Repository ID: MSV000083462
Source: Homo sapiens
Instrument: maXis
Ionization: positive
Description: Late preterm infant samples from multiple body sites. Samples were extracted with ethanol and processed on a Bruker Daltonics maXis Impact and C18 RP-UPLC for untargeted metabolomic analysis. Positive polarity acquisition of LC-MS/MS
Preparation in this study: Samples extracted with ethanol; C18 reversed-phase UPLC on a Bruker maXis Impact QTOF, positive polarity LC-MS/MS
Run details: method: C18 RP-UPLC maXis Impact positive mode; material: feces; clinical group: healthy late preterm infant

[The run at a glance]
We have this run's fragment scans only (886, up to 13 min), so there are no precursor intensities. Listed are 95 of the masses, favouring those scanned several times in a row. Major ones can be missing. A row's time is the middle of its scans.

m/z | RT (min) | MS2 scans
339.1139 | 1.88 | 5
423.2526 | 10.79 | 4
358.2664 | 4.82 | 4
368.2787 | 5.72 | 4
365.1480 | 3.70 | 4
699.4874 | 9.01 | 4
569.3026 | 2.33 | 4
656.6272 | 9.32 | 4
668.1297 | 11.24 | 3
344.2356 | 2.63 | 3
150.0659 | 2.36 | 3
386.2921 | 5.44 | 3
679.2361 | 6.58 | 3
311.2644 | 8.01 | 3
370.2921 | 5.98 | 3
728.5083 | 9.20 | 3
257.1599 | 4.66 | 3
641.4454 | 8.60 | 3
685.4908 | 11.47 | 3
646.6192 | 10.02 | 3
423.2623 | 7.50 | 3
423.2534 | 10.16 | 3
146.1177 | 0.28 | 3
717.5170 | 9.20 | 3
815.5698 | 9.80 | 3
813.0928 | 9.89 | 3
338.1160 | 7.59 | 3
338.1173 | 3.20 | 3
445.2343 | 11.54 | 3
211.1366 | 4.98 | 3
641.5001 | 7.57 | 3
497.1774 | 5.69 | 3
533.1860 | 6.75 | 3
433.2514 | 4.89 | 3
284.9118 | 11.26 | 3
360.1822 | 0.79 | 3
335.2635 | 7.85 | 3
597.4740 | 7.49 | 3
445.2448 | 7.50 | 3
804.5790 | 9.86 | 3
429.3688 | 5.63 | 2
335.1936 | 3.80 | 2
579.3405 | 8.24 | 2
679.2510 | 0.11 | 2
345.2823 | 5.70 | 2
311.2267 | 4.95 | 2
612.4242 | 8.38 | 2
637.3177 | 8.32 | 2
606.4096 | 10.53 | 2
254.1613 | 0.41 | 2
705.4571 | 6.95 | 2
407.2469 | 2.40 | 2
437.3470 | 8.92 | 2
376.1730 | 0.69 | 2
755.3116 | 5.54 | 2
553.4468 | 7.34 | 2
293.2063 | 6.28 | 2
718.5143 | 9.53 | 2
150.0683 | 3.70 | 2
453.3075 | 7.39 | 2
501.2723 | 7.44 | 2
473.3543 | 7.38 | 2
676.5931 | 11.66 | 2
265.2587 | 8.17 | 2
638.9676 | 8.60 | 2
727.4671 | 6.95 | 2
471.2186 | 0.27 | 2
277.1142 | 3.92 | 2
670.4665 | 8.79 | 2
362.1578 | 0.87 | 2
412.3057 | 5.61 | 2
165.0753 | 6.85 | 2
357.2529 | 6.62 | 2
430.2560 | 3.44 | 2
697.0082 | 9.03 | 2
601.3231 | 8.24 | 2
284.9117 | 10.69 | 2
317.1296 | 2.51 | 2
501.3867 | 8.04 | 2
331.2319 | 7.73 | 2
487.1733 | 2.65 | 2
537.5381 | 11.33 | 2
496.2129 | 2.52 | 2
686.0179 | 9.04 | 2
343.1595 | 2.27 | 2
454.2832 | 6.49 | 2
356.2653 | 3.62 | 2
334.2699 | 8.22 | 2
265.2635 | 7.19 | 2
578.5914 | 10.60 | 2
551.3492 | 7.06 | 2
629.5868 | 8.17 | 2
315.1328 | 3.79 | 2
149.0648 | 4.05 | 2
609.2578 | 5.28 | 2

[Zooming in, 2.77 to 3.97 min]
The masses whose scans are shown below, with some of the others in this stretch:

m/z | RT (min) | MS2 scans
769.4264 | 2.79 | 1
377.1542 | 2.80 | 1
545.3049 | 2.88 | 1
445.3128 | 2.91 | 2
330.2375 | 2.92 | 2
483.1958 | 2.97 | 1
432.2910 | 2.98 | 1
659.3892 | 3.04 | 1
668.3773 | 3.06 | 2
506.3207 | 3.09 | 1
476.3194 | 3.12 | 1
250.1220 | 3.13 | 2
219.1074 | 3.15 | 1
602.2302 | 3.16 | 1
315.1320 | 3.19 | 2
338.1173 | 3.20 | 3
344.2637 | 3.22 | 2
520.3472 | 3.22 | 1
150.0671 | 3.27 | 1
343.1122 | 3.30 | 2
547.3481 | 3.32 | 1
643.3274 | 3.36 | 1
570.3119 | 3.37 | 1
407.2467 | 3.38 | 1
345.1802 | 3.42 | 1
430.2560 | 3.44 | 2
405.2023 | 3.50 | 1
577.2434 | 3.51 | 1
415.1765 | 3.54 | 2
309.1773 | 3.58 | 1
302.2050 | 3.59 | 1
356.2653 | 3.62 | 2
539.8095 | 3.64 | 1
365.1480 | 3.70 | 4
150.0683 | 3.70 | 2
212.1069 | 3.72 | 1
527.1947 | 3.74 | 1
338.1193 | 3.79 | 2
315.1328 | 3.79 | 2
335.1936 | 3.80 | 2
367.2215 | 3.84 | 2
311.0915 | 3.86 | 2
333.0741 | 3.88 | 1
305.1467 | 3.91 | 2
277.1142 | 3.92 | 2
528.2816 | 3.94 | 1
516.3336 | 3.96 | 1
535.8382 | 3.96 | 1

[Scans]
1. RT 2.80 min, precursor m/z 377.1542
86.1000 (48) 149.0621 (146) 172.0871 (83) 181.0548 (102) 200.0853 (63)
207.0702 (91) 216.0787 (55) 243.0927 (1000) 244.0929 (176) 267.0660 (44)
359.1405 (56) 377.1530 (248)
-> Candidate ion formulas, none certain: C19H25N2O4S+, score 0.40. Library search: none.

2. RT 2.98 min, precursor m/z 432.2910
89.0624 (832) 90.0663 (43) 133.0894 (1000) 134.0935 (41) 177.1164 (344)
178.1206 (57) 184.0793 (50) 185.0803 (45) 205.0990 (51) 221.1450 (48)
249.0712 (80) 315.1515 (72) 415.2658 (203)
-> Tentative composition C24H38N3O4+. A better scan would help confirm this.
Fragment ions:
- 205.0990: C11H13N2O2+
- 185.0803: C9H13O4+

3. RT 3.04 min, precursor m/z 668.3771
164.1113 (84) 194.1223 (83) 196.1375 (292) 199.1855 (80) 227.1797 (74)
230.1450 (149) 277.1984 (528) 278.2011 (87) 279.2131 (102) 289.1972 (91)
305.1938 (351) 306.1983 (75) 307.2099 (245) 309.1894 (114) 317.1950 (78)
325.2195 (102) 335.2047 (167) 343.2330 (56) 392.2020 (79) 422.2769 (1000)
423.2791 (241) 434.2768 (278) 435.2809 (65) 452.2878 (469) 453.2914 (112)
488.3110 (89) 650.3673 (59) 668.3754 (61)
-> Candidate ion formulas, none certain: C31H59NO12P+, score 0.76. If right, neutral C31H58NO12P, [M+H]+. If C31H59NO12P+: peaks explained: 650.3673 C31H57NO11P+, 452.2878 C21H42NO9+, 434.2768 C21H40NO8+, 422.2769 C20H40NO8+, 392.2020 C14H35NO9P+, 317.1950 C16H29O6+, 279.2131 C21H27+, 277.1984 C21H25+, 227.1797 C17H23+. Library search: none.

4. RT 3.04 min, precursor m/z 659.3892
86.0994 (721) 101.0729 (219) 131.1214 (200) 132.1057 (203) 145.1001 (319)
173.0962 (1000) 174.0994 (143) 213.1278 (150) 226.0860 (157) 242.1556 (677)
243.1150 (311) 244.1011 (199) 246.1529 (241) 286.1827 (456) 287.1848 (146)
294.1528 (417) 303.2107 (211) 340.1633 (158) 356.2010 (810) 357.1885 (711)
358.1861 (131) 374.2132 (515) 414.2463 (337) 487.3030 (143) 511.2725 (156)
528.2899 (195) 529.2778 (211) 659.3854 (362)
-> Low-mass fragments fit 101.0729 C4H9N2O+. Formula: undetermined. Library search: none.

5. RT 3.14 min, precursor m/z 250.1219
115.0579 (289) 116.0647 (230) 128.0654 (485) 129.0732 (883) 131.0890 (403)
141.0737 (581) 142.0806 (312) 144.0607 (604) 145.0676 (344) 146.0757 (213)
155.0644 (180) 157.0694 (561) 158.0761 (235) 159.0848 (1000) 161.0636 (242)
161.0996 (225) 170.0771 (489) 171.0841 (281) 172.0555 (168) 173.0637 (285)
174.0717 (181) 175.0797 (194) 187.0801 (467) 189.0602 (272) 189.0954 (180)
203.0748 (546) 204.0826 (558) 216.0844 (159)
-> Candidate ion formulas, none certain: C9H20N3O3S+, score 0.16. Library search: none.

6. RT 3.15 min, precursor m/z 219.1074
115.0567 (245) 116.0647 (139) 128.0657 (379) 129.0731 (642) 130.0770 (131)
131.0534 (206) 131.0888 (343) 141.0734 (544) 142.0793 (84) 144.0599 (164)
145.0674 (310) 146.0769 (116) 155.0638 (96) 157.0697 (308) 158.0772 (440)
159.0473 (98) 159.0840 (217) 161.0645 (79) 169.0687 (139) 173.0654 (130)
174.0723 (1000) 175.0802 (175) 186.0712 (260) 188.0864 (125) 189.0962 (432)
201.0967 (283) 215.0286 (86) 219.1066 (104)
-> Losses from the precursor: H2O to 201.0967, CH2O to 189.0962, C2H6O to 173.0654. Candidate ion formulas, none certain: C10H19O3S+, score 0.49. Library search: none.

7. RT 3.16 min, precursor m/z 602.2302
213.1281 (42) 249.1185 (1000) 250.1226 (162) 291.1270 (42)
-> Tentative composition C29H33N5NaO8+. Another ion of the same compound would help confirm this.

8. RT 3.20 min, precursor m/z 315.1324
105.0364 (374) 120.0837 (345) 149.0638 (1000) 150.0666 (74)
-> Tentative composition C16H24ClO4+. Another ion of the same compound would help confirm this. Much of the strong signal is not assigned to this ion.

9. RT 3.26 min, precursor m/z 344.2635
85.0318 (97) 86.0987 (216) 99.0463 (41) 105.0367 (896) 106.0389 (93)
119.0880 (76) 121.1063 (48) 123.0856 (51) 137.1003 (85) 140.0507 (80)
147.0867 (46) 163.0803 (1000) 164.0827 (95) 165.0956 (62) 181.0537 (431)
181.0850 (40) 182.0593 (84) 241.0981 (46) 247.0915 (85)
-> Candidate ion formulas, none certain: C19H38NO2S+, score 0.09. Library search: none.

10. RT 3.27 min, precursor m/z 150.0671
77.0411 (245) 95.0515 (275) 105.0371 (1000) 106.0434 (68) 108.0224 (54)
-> Ion C7H8N3O+, likely [M+H]+ of C7H7N3O; structure open. Much of the strong signal is not assigned to this ion.

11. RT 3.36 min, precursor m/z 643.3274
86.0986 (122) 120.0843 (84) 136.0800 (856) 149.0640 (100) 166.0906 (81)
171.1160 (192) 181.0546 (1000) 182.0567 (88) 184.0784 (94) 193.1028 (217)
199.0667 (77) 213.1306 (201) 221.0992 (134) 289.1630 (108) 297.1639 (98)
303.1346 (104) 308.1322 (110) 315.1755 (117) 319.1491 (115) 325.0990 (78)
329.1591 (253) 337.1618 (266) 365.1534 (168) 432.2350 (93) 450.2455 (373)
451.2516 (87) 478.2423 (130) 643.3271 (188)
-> Low-mass fragments fit 86.0986 C5H12N+. Candidate ion formulas, none certain: C31H51N2O10S+, score 0.18. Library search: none.

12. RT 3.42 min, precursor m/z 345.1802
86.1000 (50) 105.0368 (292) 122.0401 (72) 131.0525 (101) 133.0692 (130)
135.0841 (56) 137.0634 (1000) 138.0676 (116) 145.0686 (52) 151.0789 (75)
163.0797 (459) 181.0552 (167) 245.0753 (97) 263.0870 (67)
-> Tentative composition C19H25N2O4+. A better scan would help confirm this. Much of the strong signal is not assigned to this ion.

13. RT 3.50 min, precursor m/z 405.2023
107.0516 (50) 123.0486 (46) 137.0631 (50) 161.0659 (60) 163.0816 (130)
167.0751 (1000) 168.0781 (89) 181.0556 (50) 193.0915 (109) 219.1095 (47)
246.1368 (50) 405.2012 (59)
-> Tentative composition C21H29N2O6+. Another ion of the same compound would help confirm this.

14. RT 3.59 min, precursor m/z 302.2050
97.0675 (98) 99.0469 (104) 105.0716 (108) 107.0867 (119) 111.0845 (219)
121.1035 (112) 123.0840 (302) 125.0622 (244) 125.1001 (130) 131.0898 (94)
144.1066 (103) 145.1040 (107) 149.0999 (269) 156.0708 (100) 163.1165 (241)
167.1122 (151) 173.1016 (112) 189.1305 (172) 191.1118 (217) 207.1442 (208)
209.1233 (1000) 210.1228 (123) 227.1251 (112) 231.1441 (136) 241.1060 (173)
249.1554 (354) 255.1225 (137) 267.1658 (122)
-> Low-mass fragments fit 121.1035 C9H13+, 107.0867 C8H11+. Formula: undetermined. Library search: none.

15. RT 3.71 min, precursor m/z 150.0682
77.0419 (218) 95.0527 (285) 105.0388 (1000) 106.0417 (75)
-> Tentative composition C7H8N3O+. A better scan would help confirm this. Much of the strong signal is not assigned to this ion.

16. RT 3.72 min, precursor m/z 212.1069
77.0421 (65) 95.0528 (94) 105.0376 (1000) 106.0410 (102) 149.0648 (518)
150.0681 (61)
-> Candidate ion formulas, none certain: C6H18N3O3S+, score 0.47. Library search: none.

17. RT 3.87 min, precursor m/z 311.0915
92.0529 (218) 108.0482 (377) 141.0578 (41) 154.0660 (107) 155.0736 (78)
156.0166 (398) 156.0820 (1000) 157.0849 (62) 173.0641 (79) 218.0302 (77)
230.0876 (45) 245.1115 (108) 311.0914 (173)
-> Formula: undetermined. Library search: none. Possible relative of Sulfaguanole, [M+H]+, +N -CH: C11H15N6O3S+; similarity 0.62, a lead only.

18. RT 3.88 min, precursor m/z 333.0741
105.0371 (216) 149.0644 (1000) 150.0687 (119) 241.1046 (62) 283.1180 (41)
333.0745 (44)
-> Candidate ion formulas, none certain: C12H17N2O7S+, score 0.12. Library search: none.

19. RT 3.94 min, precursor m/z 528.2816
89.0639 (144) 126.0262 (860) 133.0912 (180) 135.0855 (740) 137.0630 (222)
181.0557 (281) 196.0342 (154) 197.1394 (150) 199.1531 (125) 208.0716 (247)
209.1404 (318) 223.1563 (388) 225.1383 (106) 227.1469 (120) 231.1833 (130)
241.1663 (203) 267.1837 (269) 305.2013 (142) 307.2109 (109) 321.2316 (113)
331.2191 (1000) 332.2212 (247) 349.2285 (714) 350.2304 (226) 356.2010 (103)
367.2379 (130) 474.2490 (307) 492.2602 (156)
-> Losses from the precursor: 2 H2O to 492.2602, 3 H2O to 474.2490. Formula: undetermined. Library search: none.

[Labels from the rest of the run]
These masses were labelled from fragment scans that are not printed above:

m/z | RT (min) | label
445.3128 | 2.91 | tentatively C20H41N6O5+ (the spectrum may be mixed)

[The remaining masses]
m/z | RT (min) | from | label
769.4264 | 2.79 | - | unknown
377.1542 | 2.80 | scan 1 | unknown
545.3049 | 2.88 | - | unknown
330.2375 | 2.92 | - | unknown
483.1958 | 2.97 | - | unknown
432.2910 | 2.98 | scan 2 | tentatively C24H38N3O4+
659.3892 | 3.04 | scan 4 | unknown
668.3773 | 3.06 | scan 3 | unknown
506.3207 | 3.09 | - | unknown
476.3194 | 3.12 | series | probably a PEG-type polymer or detergent, in a series 44.026 Da apart in neutral mass
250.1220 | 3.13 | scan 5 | unknown
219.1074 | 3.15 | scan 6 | unknown
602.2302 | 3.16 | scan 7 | tentatively C29H33N5NaO8+
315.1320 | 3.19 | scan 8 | tentatively C16H24ClO4+ (the spectrum may be mixed)
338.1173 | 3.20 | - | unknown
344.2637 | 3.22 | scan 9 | unknown
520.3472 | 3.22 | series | probably a PEG-type polymer or detergent, in a series 44.026 Da apart in neutral mass
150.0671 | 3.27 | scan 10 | probably C7H7N3O [M+H]+ (the spectrum may be mixed)
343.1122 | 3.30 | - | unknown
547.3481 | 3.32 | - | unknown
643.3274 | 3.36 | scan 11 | unknown
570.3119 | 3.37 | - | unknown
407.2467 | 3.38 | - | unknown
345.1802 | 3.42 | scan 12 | tentatively C19H25N2O4+ (the spectrum may be mixed)
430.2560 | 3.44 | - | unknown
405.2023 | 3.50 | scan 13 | tentatively C21H29N2O6+
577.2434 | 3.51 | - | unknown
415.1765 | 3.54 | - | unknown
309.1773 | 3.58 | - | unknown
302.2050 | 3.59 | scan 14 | unknown
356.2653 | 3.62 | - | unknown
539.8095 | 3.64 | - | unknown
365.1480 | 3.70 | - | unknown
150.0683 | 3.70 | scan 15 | tentatively C7H8N3O+ (the spectrum may be mixed)
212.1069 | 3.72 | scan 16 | unknown
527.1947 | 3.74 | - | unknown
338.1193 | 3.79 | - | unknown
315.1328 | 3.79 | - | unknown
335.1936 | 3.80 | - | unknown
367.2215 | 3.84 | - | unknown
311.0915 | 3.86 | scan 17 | unknown
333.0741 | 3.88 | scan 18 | unknown
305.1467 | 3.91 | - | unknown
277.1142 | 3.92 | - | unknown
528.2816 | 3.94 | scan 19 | unknown
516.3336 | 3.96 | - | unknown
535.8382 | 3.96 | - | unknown